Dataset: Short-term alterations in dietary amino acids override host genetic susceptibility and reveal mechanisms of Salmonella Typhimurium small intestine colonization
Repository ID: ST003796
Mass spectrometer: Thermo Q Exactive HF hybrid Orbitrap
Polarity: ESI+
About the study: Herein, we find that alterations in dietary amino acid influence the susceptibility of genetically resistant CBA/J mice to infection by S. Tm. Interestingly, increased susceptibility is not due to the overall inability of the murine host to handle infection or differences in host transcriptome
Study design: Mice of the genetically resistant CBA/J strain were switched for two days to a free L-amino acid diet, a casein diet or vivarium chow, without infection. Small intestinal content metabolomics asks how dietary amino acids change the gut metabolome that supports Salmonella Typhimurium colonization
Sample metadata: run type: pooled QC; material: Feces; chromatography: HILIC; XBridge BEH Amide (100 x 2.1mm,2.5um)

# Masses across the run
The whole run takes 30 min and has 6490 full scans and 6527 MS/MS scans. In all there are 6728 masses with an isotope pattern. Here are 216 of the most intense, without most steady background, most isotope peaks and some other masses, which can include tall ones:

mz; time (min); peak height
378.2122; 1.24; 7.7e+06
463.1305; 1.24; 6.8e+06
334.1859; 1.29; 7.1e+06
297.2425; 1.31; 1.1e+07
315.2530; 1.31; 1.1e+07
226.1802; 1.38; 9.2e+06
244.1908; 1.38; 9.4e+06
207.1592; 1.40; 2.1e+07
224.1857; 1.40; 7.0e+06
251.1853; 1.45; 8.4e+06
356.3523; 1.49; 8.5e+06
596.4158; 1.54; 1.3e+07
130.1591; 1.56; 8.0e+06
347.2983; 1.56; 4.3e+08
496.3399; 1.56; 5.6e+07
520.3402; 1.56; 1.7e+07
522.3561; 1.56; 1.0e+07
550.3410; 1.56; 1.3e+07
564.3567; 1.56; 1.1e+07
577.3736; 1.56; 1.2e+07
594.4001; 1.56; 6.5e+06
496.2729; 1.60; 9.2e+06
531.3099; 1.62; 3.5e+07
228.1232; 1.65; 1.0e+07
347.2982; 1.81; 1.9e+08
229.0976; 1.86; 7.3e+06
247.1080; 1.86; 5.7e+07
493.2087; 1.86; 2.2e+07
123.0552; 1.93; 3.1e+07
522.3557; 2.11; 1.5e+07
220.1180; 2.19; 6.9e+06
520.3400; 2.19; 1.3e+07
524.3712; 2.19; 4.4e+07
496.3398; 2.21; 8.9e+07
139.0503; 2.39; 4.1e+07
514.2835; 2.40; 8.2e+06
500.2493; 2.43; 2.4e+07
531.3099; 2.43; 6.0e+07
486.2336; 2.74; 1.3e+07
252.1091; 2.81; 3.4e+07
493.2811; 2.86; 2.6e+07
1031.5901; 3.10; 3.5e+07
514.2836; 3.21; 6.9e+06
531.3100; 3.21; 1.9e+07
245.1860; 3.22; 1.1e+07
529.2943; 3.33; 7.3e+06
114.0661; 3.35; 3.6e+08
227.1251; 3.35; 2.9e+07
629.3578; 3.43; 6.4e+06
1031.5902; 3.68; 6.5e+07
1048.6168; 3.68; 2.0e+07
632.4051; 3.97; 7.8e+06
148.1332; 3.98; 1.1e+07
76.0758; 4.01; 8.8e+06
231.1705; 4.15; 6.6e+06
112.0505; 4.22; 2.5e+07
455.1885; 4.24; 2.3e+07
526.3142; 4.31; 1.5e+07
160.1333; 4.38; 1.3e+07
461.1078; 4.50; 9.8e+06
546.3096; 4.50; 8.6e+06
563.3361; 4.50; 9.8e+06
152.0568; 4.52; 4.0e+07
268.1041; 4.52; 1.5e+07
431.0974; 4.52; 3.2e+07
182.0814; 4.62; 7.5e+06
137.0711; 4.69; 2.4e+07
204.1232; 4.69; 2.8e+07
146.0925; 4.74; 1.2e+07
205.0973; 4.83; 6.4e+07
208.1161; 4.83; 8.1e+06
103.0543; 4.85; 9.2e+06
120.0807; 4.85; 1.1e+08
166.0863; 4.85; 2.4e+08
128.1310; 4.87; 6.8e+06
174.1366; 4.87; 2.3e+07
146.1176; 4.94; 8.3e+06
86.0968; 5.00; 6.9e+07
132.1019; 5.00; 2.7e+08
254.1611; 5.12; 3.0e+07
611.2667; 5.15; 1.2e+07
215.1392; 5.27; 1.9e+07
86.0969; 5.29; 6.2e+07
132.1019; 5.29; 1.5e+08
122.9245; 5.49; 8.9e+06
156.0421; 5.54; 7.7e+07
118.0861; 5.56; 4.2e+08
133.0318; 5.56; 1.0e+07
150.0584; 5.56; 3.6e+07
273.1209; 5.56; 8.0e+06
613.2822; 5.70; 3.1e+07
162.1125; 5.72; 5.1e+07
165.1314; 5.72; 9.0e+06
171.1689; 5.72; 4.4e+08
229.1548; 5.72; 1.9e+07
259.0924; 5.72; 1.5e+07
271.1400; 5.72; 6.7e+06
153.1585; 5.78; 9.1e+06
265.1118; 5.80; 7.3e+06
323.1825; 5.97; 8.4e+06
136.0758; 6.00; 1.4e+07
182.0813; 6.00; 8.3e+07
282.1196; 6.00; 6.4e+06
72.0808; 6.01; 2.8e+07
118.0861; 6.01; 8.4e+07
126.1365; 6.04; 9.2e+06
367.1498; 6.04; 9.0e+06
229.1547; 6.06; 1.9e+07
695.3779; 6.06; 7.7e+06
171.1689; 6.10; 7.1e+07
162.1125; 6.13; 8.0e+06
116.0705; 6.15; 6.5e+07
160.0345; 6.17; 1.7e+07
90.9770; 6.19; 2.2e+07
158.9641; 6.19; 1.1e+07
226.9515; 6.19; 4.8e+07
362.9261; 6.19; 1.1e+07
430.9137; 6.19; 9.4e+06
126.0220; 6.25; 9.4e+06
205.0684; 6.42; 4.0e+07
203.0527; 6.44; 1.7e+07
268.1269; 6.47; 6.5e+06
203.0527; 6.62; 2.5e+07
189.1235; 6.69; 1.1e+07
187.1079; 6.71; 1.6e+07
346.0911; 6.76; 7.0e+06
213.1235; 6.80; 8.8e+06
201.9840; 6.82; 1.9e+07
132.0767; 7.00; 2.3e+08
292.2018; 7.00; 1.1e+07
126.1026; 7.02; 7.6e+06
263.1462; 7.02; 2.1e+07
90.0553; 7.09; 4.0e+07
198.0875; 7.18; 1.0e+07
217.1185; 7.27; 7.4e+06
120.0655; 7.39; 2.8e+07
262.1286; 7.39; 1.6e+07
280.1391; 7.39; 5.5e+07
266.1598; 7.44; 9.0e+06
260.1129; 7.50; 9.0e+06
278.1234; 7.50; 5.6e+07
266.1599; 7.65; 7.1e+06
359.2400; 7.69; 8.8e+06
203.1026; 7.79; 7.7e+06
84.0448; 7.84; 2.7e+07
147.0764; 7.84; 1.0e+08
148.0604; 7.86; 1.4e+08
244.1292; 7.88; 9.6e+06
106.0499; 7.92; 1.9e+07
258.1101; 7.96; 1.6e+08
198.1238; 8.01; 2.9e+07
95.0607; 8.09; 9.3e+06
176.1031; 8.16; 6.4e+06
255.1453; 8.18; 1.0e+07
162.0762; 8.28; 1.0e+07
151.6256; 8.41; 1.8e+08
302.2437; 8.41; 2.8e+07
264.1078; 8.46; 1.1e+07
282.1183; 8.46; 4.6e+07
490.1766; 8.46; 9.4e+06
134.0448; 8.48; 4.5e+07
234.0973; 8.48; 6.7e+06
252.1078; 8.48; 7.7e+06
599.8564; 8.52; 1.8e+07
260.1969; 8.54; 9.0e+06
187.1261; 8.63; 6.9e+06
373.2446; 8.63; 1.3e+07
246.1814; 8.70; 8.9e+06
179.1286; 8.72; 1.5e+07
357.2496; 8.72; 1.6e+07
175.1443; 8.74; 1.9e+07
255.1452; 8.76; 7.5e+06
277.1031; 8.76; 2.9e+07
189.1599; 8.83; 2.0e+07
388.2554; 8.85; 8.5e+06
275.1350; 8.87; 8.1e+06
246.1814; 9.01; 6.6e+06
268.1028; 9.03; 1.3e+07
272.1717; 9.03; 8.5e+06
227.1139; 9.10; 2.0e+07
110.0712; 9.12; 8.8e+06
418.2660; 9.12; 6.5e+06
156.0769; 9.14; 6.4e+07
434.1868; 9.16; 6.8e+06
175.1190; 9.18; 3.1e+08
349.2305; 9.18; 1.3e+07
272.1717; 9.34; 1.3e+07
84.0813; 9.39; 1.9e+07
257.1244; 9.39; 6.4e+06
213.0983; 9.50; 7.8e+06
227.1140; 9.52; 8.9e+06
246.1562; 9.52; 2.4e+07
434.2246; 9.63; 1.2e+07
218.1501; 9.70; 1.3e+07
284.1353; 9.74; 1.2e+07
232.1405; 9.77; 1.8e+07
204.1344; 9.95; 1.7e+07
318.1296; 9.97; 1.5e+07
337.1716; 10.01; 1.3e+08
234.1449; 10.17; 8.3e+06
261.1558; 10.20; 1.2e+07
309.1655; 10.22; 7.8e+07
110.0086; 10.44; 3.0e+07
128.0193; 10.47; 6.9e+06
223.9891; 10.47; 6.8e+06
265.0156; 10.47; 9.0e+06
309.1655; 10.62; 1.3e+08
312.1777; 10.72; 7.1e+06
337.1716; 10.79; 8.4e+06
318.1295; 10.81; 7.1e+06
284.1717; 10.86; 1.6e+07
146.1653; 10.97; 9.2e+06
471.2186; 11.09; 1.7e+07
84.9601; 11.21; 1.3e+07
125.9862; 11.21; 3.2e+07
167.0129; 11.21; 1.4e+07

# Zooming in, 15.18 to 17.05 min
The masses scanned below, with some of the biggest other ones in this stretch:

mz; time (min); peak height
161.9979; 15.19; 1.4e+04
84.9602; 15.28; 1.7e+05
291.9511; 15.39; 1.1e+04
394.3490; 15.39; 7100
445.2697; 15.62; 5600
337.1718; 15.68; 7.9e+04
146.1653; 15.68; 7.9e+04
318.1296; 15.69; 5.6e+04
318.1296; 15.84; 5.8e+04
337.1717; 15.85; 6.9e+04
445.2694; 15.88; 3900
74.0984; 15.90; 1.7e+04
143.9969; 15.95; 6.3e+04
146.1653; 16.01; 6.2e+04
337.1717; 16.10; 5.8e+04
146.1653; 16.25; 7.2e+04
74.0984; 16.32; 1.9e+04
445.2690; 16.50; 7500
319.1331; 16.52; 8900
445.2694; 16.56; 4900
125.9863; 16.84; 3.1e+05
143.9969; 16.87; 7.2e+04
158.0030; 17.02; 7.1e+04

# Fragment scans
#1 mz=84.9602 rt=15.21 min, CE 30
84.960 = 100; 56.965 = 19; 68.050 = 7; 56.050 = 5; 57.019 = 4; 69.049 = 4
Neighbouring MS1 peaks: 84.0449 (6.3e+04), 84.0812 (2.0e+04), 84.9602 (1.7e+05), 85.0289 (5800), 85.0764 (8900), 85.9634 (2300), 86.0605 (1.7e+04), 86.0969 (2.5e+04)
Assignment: Neutral losses: CO to 56.965.

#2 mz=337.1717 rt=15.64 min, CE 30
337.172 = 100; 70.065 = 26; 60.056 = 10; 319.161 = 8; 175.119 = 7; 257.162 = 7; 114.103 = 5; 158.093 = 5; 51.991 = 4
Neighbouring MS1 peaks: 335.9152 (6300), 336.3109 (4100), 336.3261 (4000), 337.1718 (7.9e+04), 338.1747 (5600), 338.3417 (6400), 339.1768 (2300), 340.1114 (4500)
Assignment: Likely formula C12H24N4O7 ([M+H]+, ion C12H25N4O7+). Confidence 0.72.
Fragment ions: 70.065 C4H8N+ | 114.103 C5H12N3+ | 158.093 C6H12N3O2+ | 175.119 C6H15N4O2+ | 319.161 C12H23N4O6+ loss of H2O | 337.172 C12H25N4O7+ precursor
Possible structures for C12H24N4O7 [M+H]+ (probability): 0.07 N2-Fructopyranosylarginine, N=C(N)NCCCC(NCC1(O)OCC(O)C(O)C1O)C(=O)O | 0.04 NC(N)=NCCCC(NCC(=O)C(O)C(O)C(O)CO)C(=O)O | 0.89 none of these

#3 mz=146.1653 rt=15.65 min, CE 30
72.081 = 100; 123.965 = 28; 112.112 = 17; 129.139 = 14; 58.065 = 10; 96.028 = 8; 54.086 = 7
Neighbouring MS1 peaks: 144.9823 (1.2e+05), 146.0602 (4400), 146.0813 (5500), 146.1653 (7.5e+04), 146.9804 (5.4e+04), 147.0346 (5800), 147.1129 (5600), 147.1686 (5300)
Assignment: spermidine, NCCCCNCCCN; C7H19N3, [M+H]+. No standard was run. Confidence 0.92. Class: Organonitrogen compounds.
Fragment ions: 58.065 C3H8N+ loss of C4H12N2 | 72.081 C4H10N+ (*CCCCN) | 129.139 C7H17N2+ loss of NH3
Possible structures for C7H19N3 [M+H]+ (probability): 0.92 spermidine, NCCCCNCCCN | 0.08 none of these

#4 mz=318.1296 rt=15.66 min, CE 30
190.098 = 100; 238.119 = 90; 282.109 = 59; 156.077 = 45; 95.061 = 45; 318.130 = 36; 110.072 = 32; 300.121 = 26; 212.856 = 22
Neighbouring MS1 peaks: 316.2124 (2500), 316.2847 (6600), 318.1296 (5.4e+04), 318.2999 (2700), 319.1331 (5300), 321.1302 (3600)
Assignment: Likely formula C12H19N3O7 ([M+H]+, ion C12H20N3O7+). Confidence 0.98.
Fragment ions: 95.061 C5H7N2+ | 110.072 C5H8N3+ | 156.077 C6H10N3O2+ | 190.098 C10H12N3O+ | 238.119 C11H16N3O3+ loss of CH4O4 | 282.109 C12H16N3O5+ loss of 2 H2O | 318.130 C12H20N3O7+ precursor
Possible structures for C12H19N3O7 [M+H]+ (probability): 0.22 N-(1-Deoxy-1-fructosyl)histidine, O=C(O)C(Cc1c[nH]cn1)NCC1(O)OC(CO)C(O)C1O | 0.20 <small>D</small>-Fructose-<small>L</small>-histidine, O=C(O)C(Cc1cnc[nH]1)NCC(=O)C(O)C(O)C(O)CO | 0.05 O=C(O)C(Cc1cnc[nH]1)NCC1(O)OCC(O)C(O)C1O | 0.53 none of these

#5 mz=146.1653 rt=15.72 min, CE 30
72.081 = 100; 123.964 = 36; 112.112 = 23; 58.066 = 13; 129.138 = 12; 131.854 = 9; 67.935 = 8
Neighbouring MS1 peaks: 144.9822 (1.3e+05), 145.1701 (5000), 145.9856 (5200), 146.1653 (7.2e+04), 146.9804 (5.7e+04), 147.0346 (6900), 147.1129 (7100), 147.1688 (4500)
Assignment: spermidine, NCCCCNCCCN; C7H19N3, [M+H]+. No standard was run. Confidence 0.92. Class: Organonitrogen compounds.
Fragment ions: 58.066 C3H8N+ loss of C4H12N2 | 72.081 C4H10N+ (*CCCCN) | 129.138 C7H17N2+ loss of NH3
Possible structures for C7H19N3 [M+H]+ (probability): 0.92 spermidine, NCCCCNCCCN | 0.08 none of these

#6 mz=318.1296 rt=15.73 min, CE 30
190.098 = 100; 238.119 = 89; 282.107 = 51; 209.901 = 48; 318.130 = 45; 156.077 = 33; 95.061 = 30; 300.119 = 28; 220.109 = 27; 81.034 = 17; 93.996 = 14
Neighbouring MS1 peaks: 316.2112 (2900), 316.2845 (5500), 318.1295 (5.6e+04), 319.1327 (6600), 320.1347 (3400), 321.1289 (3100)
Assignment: Likely formula C12H19N3O7 ([M+H]+, ion C12H20N3O7+). Confidence 0.95. Class: Carboxylic acids and derivatives.
Fragment ions: 81.034 C5H5O+ | 95.061 C5H7N2+ | 156.077 C6H10N3O2+ | 190.098 C10H12N3O+ | 220.109 C11H14N3O2+ | 238.119 C11H16N3O3+ loss of CH4O4 | 300.119 C12H18N3O6+ loss of H2O | 318.130 C12H20N3O7+ precursor
Possible structures for C12H19N3O7 [M+H]+ (probability): 0.19 <small>D</small>-Fructose-<small>L</small>-histidine, O=C(O)C(Cc1cnc[nH]1)NCC(=O)C(O)C(O)C(O)CO | 0.12 N-(1-Deoxy-1-fructosyl)histidine, O=C(O)C(Cc1c[nH]cn1)NCC1(O)OC(CO)C(O)C1O | 0.05 O=C(O)C(Cc1cnc[nH]1)NCC1(O)OCC(O)C(O)C1O | 0.64 none of these

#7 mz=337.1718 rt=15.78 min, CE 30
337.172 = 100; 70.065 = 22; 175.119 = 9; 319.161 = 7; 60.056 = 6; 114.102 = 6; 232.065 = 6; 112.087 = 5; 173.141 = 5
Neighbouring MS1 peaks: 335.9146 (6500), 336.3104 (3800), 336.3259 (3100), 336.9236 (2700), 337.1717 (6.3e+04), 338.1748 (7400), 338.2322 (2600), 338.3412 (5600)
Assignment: Likely formula C12H24N4O7 ([M+H]+, ion C12H25N4O7+). Confidence 0.79.
Fragment ions: 70.065 C4H8N+ | 112.087 C5H10N3+ | 114.102 C5H12N3+ | 173.141 C7H17N4O+ | 175.119 C6H15N4O2+ | 319.161 C12H23N4O6+ loss of H2O | 337.172 C12H25N4O7+ precursor
Possible structures for C12H24N4O7 [M+H]+ (probability): 0.09 N2-Fructopyranosylarginine, N=C(N)NCCCC(NCC1(O)OCC(O)C(O)C1O)C(=O)O | 0.04 NC(N)=NCCCC(NCC(=O)C(O)C(O)C(O)CO)C(=O)O | 0.87 none of these

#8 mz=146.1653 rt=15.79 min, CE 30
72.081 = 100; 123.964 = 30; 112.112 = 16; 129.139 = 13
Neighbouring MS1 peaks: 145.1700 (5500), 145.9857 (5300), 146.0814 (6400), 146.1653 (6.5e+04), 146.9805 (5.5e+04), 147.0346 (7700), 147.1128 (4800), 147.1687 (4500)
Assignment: Likely formula C7H19N3 ([M+H]+, ion C7H20N3+). Confidence 0.94. Class: Organonitrogen compounds.
Fragment ions: 72.081 C4H10N+ loss of C3H10N2 | 129.139 C7H17N2+ loss of NH3

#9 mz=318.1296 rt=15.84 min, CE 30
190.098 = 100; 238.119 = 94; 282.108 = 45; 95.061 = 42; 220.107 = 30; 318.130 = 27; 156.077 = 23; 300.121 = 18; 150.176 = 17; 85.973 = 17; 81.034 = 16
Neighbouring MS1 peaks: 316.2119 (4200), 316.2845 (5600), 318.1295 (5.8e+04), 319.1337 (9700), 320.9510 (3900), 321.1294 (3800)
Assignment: Likely formula C12H19N3O7 ([M+H]+, ion C12H20N3O7+). Confidence 0.95. Class: Carboxylic acids and derivatives.
Fragment ions: 81.034 C5H5O+ | 95.061 C5H7N2+ | 156.077 C6H10N3O2+ | 190.098 C10H12N3O+ | 238.119 C11H16N3O3+ loss of CH4O4 | 282.108 C12H16N3O5+ loss of 2 H2O | 318.130 C12H20N3O7+ precursor
Possible structures for C12H19N3O7 [M+H]+ (probability): 0.20 <small>D</small>-Fructose-<small>L</small>-histidine, O=C(O)C(Cc1cnc[nH]1)NCC(=O)C(O)C(O)C(O)CO | 0.12 N-(1-Deoxy-1-fructosyl)histidine, O=C(O)C(Cc1c[nH]cn1)NCC1(O)OC(CO)C(O)C1O | 0.05 O=C(O)C(Cc1cnc[nH]1)NCC1(O)OCC(O)C(O)C1O | 0.63 none of these

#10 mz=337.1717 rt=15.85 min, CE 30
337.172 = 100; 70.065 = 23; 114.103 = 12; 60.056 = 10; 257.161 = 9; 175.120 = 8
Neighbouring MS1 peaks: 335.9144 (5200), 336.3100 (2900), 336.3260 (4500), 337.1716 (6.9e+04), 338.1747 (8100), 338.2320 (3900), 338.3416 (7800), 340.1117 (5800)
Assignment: Likely formula C12H24N4O7 ([M+H]+, ion C12H25N4O7+). Confidence 0.80.
Fragment ions: 70.065 C4H8N+ | 114.103 C5H12N3+ | 175.120 C6H15N4O2+ | 257.161 C11H21N4O3+ loss of CH4O4 | 337.172 C12H25N4O7+ precursor
Possible structures for C12H24N4O7 [M+H]+ (probability): 0.09 N2-Fructopyranosylarginine, N=C(N)NCCCC(NCC1(O)OCC(O)C(O)C1O)C(=O)O | 0.04 NC(N)=NCCCC(NCC(=O)C(O)C(O)C(O)CO)C(=O)O | 0.87 none of these

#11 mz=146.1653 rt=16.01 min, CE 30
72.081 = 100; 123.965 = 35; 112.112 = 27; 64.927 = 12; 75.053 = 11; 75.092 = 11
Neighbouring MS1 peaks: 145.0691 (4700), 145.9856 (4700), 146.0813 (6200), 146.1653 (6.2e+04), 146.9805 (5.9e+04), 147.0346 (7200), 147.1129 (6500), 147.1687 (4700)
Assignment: spermidine, NCCCCNCCCN; C7H19N3, [M+H]+. No standard was run. Confidence 0.90. Class: Organonitrogen compounds.
Fragment ions: 72.081 C4H10N+ (*CCCCN) | 75.092 C3H11N2+ loss of C4H9N
Possible structures for C7H19N3 [M+H]+ (probability): 0.90 spermidine, NCCCCNCCCN | 0.10 none of these

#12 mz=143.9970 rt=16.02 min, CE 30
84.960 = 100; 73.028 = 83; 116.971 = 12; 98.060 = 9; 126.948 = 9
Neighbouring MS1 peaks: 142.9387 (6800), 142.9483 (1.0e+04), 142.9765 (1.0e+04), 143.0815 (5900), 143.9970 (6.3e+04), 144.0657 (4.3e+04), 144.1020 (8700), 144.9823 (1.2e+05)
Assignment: Unassigned.

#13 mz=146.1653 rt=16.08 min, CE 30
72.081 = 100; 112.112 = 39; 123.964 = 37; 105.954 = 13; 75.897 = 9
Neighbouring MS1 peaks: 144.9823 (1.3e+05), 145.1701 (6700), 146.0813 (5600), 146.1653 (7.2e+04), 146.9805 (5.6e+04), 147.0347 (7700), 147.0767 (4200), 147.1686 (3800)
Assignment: Likely formula C7H19N3 ([M+H]+, ion C7H20N3+). Confidence 0.94.
Fragment ions: 72.081 C4H10N+ loss of C3H10N2

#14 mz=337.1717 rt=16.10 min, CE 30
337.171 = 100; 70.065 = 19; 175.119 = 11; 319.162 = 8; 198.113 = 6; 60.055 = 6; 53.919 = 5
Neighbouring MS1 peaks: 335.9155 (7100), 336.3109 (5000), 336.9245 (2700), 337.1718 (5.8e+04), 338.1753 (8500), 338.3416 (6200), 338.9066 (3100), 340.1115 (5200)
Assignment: Likely formula C12H24N4O7 ([M+H]+, ion C12H25N4O7+). Confidence 0.71.
Fragment ions: 70.065 C4H8N+ | 175.119 C6H15N4O2+ | 198.113 C10H16NO3+ | 319.162 C12H23N4O6+ loss of H2O | 337.171 C12H25N4O7+ precursor
Possible structures for C12H24N4O7 [M+H]+ (probability): 0.07 N2-Fructopyranosylarginine, N=C(N)NCCCC(NCC1(O)OCC(O)C(O)C1O)C(=O)O | 0.04 NC(N)=NCCCC(NCC(=O)C(O)C(O)C(O)CO)C(=O)O | 0.89 none of these

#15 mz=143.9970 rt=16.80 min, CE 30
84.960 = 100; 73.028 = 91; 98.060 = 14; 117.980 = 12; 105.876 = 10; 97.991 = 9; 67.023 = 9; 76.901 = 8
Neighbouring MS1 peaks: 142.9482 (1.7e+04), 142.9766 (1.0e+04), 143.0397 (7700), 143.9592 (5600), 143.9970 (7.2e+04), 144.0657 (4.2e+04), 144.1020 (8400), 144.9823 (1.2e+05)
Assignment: No annotation.

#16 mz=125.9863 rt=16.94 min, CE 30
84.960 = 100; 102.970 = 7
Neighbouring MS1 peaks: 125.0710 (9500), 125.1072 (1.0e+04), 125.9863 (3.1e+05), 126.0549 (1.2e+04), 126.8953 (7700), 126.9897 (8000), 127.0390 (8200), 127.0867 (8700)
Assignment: Probably not a sample metabolite as such: calcium adduct ion, CaC3H4NO2+. Confidence 0.65.

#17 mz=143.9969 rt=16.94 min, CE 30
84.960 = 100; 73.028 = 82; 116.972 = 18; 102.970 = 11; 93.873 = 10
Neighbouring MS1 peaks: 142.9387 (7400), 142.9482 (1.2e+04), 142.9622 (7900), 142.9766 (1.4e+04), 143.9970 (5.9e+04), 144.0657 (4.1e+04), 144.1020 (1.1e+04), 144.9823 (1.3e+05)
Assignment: Reads as inorganic or metal-containing ion. Confidence 0.65. The spectrum may be mixed.

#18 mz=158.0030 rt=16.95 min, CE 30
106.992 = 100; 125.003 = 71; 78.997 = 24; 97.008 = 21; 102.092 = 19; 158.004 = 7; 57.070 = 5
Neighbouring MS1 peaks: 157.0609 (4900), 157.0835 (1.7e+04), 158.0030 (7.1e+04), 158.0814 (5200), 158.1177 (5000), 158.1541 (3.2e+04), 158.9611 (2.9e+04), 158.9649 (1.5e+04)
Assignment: No confident match or formula.

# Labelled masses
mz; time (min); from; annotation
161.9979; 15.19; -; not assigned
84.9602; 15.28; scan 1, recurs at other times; not assigned (perhaps background, or a peak's tail)
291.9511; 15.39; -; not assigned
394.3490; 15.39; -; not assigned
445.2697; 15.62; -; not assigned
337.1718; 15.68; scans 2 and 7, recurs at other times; probably C12H24N4O7 [M+H]+ (perhaps background, or a peak's tail)
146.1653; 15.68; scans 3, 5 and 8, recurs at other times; spermidine, C7H19N3 [M+H]+ (perhaps background, or a peak's tail)
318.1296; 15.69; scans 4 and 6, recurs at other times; probably C12H19N3O7 [M+H]+ (perhaps background, or a peak's tail)
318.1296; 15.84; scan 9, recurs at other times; probably C12H19N3O7 [M+H]+ (perhaps background, or a peak's tail)
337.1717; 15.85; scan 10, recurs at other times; probably C12H24N4O7 [M+H]+ (perhaps background, or a peak's tail)
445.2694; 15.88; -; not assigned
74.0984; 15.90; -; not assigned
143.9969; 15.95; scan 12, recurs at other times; not assigned (perhaps background, or a peak's tail)
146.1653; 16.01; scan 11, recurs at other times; spermidine, C7H19N3 [M+H]+ (perhaps background, or a peak's tail)
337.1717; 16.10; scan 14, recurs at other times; probably C12H24N4O7 [M+H]+ (perhaps background, or a peak's tail)
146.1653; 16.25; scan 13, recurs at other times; probably C7H19N3 [M+H]+ (perhaps background, or a peak's tail)
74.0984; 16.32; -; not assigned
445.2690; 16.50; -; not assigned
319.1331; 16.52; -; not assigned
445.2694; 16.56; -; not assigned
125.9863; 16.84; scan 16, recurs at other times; probably a calcium adduct ion (perhaps background, or a peak's tail)
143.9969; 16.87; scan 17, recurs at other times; probably an inorganic or metal-containing ion (perhaps background, or a peak's tail)
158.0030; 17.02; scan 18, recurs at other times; not assigned (perhaps background, or a peak's tail)